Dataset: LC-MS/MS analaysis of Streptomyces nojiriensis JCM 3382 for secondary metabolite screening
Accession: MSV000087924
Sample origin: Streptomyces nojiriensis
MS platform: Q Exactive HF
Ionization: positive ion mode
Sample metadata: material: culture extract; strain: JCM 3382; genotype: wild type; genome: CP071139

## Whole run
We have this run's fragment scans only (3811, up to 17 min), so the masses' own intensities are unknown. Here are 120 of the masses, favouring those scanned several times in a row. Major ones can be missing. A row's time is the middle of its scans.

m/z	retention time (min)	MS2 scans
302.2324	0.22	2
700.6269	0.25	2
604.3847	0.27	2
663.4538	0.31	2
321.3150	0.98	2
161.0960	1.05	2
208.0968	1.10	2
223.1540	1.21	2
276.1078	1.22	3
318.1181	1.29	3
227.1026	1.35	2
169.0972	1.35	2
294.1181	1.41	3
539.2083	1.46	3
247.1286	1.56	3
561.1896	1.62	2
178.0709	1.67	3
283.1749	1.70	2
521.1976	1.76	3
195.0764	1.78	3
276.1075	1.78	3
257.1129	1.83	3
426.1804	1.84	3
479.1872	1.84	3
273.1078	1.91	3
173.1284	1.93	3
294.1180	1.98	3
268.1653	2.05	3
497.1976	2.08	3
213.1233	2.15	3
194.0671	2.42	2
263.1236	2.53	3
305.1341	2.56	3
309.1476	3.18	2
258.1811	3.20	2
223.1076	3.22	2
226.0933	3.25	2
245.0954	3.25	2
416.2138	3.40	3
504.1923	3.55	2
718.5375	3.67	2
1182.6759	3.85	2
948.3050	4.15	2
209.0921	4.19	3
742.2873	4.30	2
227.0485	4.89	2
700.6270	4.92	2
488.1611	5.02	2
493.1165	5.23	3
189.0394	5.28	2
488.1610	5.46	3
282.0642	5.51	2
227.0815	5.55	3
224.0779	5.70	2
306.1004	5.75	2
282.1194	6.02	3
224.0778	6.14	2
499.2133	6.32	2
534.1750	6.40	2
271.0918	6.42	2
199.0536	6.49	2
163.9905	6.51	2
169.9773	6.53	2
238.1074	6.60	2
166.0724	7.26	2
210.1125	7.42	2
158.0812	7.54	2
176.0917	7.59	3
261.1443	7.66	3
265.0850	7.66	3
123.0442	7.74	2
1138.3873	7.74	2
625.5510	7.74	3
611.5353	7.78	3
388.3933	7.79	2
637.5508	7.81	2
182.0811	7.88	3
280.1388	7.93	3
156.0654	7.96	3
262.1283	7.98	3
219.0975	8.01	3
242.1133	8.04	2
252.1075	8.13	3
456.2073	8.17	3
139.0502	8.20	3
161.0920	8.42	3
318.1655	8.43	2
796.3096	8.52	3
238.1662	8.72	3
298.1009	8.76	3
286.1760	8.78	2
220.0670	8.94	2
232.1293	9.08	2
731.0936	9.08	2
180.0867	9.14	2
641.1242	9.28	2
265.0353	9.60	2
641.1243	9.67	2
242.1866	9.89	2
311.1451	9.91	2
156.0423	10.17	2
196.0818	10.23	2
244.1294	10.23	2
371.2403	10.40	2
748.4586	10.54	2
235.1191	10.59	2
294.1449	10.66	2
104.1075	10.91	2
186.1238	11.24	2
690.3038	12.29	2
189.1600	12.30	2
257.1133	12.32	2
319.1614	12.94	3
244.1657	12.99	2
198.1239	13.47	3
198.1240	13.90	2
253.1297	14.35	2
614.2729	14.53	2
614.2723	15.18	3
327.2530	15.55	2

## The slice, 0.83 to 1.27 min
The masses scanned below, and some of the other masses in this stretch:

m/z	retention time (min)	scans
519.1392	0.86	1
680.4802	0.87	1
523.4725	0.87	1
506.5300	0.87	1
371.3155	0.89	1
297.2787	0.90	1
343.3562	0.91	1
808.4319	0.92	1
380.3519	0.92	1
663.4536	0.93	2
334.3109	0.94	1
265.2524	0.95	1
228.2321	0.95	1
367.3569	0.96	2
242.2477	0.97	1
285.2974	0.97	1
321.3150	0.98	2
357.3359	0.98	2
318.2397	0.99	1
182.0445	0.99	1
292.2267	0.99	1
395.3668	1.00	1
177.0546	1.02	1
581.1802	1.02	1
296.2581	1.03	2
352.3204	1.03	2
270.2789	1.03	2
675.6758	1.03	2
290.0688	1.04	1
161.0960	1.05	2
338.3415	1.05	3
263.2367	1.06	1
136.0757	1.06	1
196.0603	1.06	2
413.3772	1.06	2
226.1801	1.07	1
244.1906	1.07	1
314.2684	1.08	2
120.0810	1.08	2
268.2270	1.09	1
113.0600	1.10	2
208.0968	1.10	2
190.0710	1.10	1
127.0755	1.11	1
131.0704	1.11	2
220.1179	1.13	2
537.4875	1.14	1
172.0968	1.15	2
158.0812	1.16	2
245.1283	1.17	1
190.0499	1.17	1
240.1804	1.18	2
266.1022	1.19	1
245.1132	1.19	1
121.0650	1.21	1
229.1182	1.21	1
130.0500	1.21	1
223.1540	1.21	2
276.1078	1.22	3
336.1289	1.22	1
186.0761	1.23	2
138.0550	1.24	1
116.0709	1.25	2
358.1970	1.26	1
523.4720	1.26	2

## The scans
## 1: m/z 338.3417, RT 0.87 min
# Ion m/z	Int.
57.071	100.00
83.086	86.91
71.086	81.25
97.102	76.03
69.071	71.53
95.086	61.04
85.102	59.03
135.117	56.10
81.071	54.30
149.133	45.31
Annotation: Assigned product ions: 97.102 C7H13+, 95.086 C7H11+, 83.086 C6H11+, 71.086 C5H11+, 69.071 C5H9+, 57.071 C4H9+. Composition C22H44NO+; not identified further. (p = 1.00)

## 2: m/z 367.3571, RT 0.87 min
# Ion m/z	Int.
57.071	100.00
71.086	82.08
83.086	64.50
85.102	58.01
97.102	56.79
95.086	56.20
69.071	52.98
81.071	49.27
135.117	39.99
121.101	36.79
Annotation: Fragment formulas: 85.102 C6H13+, 83.086 C6H11+, 71.086 C5H11+, 57.071 C4H9+. Composition C24H47O2+; not identified further. (p = 1.00) Likely class: Fatty Acyls.

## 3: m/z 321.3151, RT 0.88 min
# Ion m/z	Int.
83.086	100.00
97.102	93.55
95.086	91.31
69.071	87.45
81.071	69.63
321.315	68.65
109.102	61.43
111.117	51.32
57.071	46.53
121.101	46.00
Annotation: Composition C22H41O+; not identified further. Possibly formed in the source. (p = 1.00)

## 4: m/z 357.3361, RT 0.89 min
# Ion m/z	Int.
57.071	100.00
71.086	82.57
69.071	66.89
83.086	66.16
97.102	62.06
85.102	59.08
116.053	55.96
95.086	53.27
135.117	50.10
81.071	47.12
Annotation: Fragments: 71.086 C5H11+, 69.071 C5H9+, 57.071 C4H9+. Likely formula C22H44O3 ([M+H]+, ion C22H45O3+). (p = 0.99) Likely class: Fatty Acyls.

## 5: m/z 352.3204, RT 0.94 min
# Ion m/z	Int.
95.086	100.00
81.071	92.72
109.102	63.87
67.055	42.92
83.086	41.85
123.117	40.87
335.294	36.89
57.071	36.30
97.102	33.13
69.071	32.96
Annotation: Fragment formulas: 109.102 C8H13+, 95.086 C7H11+, 81.071 C6H9+. Likely formula C22H38O2 ([M+NH4]+, ion C22H42NO2+). (p = 0.90)

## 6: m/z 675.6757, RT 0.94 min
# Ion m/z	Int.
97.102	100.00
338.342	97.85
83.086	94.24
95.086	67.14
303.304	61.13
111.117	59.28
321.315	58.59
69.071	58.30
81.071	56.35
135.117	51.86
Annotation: Fragments: 111.117 C8H15+, 97.102 C7H13+, 95.086 C7H11+, 83.086 C6H11+. Composition C44H87N2O2+; not identified further. (p = 0.99) Likely class: Fatty Acyls.

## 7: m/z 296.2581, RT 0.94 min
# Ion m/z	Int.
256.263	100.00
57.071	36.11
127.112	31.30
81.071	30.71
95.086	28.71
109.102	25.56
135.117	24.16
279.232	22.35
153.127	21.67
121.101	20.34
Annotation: Fragment formulas: 127.112 C8H15O+, 81.071 C6H9+, 57.071 C4H9+. Composition C18H34NO2+; not identified further. (p = 1.00)

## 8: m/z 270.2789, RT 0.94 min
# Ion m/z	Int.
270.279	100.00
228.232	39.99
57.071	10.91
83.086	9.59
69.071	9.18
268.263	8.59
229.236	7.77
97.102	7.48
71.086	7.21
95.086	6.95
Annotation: Assigned product ions: 228.232 C14H30NO+, 83.086 C6H11+, 69.071 C5H9+, 57.071 C4H9+. Likely formula C17H35NO ([M+H]+, ion C17H36NO+). (p = 0.84)

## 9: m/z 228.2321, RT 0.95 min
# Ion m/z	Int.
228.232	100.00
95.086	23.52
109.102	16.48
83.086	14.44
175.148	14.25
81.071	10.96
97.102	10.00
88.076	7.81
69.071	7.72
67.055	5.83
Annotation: Composition C14H30NO+; not identified further. (p = 0.97)

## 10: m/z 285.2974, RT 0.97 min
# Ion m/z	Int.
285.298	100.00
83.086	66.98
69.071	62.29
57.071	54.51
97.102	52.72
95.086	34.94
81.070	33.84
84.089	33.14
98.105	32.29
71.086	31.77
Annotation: By mass alone: 83.086 C6H11+, 81.070 C6H9+.

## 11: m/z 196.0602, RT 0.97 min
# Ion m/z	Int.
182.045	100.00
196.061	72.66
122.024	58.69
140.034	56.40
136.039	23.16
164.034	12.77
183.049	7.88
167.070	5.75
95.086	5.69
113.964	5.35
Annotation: Likely formula C9H9NO4 ([M+H]+, ion C9H10NO4+). (p = 0.96).
Candidates for C9H9NO4 [M+H]+, with the chance of each:
- COC(=O)c1cccc(C(=O)OC)n1 (0.35)
- not listed (0.65)

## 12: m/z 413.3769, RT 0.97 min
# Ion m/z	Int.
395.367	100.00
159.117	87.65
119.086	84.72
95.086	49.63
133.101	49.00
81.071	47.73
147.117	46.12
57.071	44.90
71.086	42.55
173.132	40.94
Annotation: Assigned ions: 395.367 C29H47+, 159.117 C12H15+. Composition C29H49O+; not identified further. (p = 1.00)

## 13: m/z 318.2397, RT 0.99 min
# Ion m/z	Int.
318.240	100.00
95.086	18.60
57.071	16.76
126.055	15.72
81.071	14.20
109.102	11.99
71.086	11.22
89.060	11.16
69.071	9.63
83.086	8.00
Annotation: Ion formula probably C18H33NNaO2+. Another ion of the same compound would help confirm this. (p = 0.63)

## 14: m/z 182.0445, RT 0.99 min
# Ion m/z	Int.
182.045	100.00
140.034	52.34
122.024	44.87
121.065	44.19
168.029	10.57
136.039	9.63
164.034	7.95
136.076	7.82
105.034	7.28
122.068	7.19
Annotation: Fragment formulas: 140.034 C6H6NO3+, 122.024 C6H4NO2+. Composition C8H8NO4+; not identified further. Possibly formed in the source. (p = 1.00)

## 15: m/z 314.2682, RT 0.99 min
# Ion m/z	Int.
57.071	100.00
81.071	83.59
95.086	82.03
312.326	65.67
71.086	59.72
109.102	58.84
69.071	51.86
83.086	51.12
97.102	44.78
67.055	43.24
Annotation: Assigned product ions: 95.086 C7H11+, 81.071 C6H9+, 71.086 C5H11+, 57.071 C4H9+. Composition C18H36NO3+; not identified further. (p = 1.00)

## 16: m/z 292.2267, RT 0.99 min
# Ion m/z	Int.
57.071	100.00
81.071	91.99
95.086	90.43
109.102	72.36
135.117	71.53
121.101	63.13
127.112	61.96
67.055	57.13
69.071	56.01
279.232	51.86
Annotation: By mass alone: 135.117 C10H15+, 121.101 C9H13+, 109.102 C8H13+, 95.086 C7H11+, 81.071 C6H9+.

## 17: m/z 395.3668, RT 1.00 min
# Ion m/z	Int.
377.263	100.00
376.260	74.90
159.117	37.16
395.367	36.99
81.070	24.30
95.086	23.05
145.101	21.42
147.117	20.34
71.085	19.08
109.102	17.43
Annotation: Fragments: 159.117 C12H15+, 147.117 C11H15+, 145.101 C11H13+, 95.086 C7H11+, 81.070 C6H9+, 71.085 C5H11+. Ion formula probably C29H47+. (p = 0.68)

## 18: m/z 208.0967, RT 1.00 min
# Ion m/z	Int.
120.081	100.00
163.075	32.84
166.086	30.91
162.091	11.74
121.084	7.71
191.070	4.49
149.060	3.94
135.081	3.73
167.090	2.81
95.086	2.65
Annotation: Losses: C2H2O (ketene) to 166.086, CH2O2 (formic acid (or H2O + CO)) to 162.091. Diagnostic: 120.081 phenylalanine immonium. Tentative: N-acetylphenylalanine (C11H13NO3, [M+H]+), CC(=O)NC(Cc1ccccc1)C(=O)O, or a close isomer.

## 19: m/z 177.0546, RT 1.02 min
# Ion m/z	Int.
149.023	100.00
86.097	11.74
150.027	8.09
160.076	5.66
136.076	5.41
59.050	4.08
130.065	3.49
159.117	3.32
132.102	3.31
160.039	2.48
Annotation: Mass differences fit C2H4 to 149.023. By mass alone: 149.023 C8H5O3+. Possible markers: 149.023 (phthalate).

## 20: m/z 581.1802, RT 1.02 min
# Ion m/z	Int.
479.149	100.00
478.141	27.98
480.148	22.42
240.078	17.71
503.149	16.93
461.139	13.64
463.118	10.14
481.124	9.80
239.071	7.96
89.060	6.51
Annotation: Peaks explained: 503.149 C32H23O6+, 461.139 C30H21O5+. Likely formula C34H28O9 ([M+H]+, ion C34H29O9+).

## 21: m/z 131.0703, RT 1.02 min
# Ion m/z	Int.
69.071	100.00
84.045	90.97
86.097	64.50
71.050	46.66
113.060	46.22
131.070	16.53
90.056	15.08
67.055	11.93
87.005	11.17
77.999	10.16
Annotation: Mass differences fit H2O to 113.060, C2H4O2 to 71.050, CH2O2 + H2O to 67.055. By mass alone: 113.060 C6H9O2+, 90.056 C3H8NO2+, 84.045 C4H6NO+. Possible markers: 84.045 (glutamate or glutamine fragment).

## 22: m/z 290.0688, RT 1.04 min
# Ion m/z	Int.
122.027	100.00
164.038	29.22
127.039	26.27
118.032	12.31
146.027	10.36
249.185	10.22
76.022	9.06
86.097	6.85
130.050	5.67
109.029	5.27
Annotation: Fragments: 164.038 C5H10NO3S+, 127.039 C6H7O3+, 122.027 C3H8NO2S+. Likely formula C11H15NO6S ([M+H]+, ion C11H16NO6S+). (p = 0.91).
Candidates for C11H15NO6S [M+H]+, with the chance of each:
- CC(=O)NC(CSC1CC(=O)CC1C(=O)O)C(=O)O (in silico) (0.12)
- CC(=O)NC(CSCC1C(=O)CC1C(=O)O)C(=O)O (0.06)
- CC(=O)NC(CSC(C=CC=O)CC(=O)O)C(=O)O (in silico) (0.03)
- not listed (0.79)

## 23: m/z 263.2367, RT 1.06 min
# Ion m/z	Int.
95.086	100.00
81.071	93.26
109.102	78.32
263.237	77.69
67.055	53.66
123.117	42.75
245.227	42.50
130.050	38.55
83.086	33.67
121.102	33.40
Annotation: Mass differences fit H2O to 245.227. By mass alone: 123.117 C9H15+, 109.102 C8H13+, 95.086 C7H11+, 83.086 C6H11+, 81.071 C6H9+.

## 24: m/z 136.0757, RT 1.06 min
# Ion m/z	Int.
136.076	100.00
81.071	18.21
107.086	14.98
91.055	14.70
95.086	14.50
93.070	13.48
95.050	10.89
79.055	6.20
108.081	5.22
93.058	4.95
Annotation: Assigned ions: 95.050 C6H7O+, 93.070 C7H9+, 91.055 C7H7+, 81.071 C6H9+. Composition C8H10NO+; not identified further. (p = 1.00)

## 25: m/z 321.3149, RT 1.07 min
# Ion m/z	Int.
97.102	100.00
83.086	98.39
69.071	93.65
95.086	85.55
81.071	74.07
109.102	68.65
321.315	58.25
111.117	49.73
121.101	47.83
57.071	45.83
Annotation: Appears at about the same time as scan 4, and together they fit one molecule, C22H44O3, as [M+H]+ there and [M+H-2H2O]+ here. The ion is then C22H41O+.

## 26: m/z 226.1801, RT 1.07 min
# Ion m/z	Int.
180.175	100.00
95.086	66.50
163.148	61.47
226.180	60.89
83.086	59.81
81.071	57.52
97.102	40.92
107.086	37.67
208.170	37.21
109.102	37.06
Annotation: Fragments: 180.175 C12H22N+, 95.086 C7H11+. Composition C13H24NO2+; not identified further. (p = 1.00).
Candidates, with the chance of each:
- 13-amino-13-oxotridecanoic acid, NC(=O)CCCCCCCCCCCC(=O)O as [M+H-H2O]+ (in silico) (0.09)
- azacyclotetradecane-2,14-dione, O=C1CCCCCCCCCCCC(=O)N1 as [M+H]+ (0.03)
- 12-(methylamino)-12-oxododecanoic acid, CNC(=O)CCCCCCCCCCC(=O)O as [M+H-H2O]+ (0.03)
- not listed (0.85)

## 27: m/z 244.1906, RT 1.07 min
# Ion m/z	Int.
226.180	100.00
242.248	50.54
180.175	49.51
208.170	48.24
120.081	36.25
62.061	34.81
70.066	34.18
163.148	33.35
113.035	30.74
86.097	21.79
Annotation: Fragment formulas: 226.180 C13H24NO2+, 208.170 C13H22NO+, 180.175 C12H22N+, 120.081 C8H10N+, 70.066 C4H8N+, 62.061 C2H8NO+. Likely formula C13H25NO3 ([M+H]+, ion C13H26NO3+). (p = 0.84)

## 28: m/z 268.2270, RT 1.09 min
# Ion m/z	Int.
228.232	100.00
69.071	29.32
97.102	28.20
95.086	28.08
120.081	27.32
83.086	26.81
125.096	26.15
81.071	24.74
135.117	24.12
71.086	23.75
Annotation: Fragments: 97.102 C7H13+, 95.086 C7H11+, 69.071 C5H9+. Composition C16H30NO2+; not identified further. (p = 0.98)

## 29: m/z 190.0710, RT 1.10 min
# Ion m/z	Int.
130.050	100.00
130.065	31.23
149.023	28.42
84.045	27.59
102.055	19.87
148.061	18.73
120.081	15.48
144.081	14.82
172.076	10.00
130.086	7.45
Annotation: Peaks explained: 148.061 C5H10NO4+, 130.050 C5H8NO3+, 102.055 C4H8NO2+, 84.045 C4H6NO+. Tentatively N-acetyl-dl-glutamic acid, CC(=O)NC(CCC(=O)O)C(=O)O (C7H11NO5, [M+H]+). (p = 0.70).
Candidates for C7H11NO5 [M+H]+, with the chance of each:
- N-acetyl-dl-glutamic acid, CC(=O)NC(CCC(=O)O)C(=O)O (0.70)
- not listed (0.30)

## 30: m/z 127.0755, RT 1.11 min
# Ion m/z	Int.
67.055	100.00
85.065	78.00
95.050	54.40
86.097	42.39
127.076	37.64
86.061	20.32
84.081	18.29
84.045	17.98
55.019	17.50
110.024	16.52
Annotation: Mass differences fit CH4O to 95.050, C2H2O to 85.065, C2H4O2 to 67.055. By mass alone: 95.050 C6H7O+, 86.061 C4H8NO+, 85.065 C5H9O+, 84.045 C4H6NO+. Possible markers: 84.045 (glutamate or glutamine fragment).

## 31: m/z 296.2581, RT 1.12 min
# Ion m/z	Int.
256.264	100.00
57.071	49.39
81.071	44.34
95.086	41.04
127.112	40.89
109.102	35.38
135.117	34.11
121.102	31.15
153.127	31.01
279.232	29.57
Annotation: Assigned ions: 127.112 C8H15O+, 95.086 C7H11+, 81.071 C6H9+, 57.071 C4H9+. Composition C18H34NO2+; not identified further. (p = 1.00)

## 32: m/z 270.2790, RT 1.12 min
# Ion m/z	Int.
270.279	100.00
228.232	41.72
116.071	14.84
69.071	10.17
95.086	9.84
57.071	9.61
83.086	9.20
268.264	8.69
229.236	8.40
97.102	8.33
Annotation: Fragments: 228.232 C14H30NO+, 95.086 C7H11+, 69.071 C5H9+, 57.071 C4H9+. Composition C17H36NO+; not identified further. (p = 0.98)

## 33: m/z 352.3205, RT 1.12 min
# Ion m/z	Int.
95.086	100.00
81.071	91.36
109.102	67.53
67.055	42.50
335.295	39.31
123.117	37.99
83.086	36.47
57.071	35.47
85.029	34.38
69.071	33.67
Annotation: Fragment formulas: 109.102 C8H13+, 95.086 C7H11+, 81.071 C6H9+. Likely formula C22H38O2 ([M+NH4]+, ion C22H42NO2+). (p = 0.93)

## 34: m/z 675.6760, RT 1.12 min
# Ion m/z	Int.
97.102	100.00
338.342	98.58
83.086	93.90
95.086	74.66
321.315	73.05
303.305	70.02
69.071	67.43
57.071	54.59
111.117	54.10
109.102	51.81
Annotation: Composition C44H87N2O2+; not identified further. (p = 0.99) Likely class: Fatty Acyls.

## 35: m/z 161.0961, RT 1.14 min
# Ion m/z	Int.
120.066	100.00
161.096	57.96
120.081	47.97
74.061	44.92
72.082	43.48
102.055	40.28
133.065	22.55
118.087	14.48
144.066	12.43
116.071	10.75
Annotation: Mass differences fit C2H4 to 133.065. By mass alone: 133.065 C9H9O+, 120.081 C8H10N+. Possible markers: 120.081 (phenylalanine immonium).

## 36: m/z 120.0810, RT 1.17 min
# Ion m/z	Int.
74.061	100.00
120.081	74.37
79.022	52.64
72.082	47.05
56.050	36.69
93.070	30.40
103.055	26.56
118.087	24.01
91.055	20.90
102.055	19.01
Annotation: Assigned product ions: 93.070 C7H9+, 56.050 C3H6N+. Composition C8H10N+; not identified further. Possibly formed in the source.

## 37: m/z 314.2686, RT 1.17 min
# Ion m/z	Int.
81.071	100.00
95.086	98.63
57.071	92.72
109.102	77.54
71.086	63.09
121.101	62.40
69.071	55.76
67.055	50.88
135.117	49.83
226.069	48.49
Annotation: Peaks explained: 121.101 C9H13+, 109.102 C8H13+, 95.086 C7H11+, 81.071 C6H9+, 71.086 C5H11+, 57.071 C4H9+. Composition C18H36NO3+; not identified further. (p = 1.00)

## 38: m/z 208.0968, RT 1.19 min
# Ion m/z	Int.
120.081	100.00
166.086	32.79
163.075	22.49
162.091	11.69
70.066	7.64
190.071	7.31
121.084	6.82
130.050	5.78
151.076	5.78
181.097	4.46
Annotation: Fragments: 166.086 C9H12NO2+, 120.081 C8H10N+. [M+H]+ of C11H13NO3. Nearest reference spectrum N-acetylphenylalanine, CC(=O)NC(Cc1ccccc1)C(=O)O; the fit is partial, so an isomer is as likely.

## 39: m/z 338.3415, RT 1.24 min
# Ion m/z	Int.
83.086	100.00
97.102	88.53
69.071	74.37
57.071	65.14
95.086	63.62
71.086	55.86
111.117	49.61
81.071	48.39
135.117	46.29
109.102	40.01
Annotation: Assigned ions: 97.102 C7H13+, 83.086 C6H11+. Tentatively the lipid FA 22:1 amide (C22H43NO, [M+H]+). (p = 0.58)

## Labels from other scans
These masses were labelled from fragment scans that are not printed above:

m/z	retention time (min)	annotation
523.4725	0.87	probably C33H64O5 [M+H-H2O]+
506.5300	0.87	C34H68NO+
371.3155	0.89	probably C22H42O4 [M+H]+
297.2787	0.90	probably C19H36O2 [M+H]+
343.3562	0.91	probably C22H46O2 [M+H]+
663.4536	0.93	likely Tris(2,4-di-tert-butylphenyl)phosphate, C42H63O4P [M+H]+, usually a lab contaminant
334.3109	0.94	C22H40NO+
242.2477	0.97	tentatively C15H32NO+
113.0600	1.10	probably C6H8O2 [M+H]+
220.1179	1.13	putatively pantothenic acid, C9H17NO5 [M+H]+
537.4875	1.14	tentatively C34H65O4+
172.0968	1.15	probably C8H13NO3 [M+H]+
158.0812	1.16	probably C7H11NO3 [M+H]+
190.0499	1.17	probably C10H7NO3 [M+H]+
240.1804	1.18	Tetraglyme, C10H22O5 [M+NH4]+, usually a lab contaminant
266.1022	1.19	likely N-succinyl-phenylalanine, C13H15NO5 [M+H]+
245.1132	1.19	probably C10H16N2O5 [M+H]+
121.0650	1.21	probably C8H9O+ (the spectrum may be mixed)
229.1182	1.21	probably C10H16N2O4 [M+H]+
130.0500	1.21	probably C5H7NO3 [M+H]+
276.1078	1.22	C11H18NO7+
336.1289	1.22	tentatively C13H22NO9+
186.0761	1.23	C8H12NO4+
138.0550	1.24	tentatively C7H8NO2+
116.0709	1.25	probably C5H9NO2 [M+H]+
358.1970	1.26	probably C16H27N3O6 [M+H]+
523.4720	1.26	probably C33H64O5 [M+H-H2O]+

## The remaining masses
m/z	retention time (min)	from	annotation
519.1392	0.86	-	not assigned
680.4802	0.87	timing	probably [M+NH4]+ of the molecule that gives 663.4536 (likely Tris(2,4-di-tert-butylphenyl)phosphate), usually a lab contaminant
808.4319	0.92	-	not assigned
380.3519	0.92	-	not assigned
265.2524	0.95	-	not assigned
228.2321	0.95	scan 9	C14H30NO+
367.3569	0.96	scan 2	C24H47O2+
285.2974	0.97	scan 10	not assigned
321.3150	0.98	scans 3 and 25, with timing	probably [M+H-2H2O]+ of the molecule that gives 357.3359 (C22H44O3)
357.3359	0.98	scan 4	probably C22H44O3 [M+H]+
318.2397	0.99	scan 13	tentatively C18H33NNaO2+
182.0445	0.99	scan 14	C8H8NO4+
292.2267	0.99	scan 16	not assigned
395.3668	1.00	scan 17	tentatively C29H47+
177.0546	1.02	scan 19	not assigned
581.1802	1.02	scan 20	probably C34H28O9 [M+H]+
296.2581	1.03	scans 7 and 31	C18H34NO2+
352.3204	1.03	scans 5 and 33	probably C22H38O2 [M+NH4]+
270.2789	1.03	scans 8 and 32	probably C17H35NO [M+H]+
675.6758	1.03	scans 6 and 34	C44H87N2O2+
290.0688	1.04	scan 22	probably C11H15NO6S [M+H]+
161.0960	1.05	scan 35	not assigned
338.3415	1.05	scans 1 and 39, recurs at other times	tentatively FA 22:1 amide, C22H43NO [M+H]+, usually a lab contaminant (perhaps background, or a peak's tail)
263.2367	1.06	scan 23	not assigned
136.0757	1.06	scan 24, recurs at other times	C8H10NO+ (perhaps background, or a peak's tail)
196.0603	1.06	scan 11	probably C9H9NO4 [M+H]+
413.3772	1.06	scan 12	C29H49O+
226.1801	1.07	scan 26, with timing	probably [M+H-H2O]+ of the molecule that gives 244.1906 (C13H25NO3)
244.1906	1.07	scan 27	probably C13H25NO3 [M+H]+
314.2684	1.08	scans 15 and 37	C18H36NO3+
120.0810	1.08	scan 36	probably C8H10N+
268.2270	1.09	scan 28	C16H30NO2+
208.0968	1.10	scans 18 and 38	tentatively N-acetylphenylalanine or an isomer, C11H13NO3 [M+H]+
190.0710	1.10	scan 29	tentatively N-acetyl-dl-glutamic acid, C7H11NO5 [M+H]+
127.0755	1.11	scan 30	not assigned
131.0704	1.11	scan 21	not assigned
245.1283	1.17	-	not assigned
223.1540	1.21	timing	probably [M+H]+ of the molecule that gives 240.1804 (Tetraglyme), usually a lab contaminant

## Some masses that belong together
- At 0.93 min, 2 masses probably come from one molecule, likely Tris(2,4-di-tert-butylphenyl)phosphate (C42H63O4P), usually a lab contaminant: 663.4536 [M+H]+ and 680.4802 [M+NH4]+.
- At 0.98 min, 2 masses probably come from one molecule, C22H44O3: 357.3359 [M+H]+ and 321.3150 [M+H-2H2O]+.
- At 1.07 min, 2 masses probably come from one molecule, C13H25NO3: 244.1906 [M+H]+ and 226.1801 [M+H-H2O]+.
- At 1.18 min, 2 masses probably come from one molecule, Tetraglyme (C10H22O5), usually a lab contaminant: 240.1804 [M+NH4]+ and 223.1540 [M+H]+.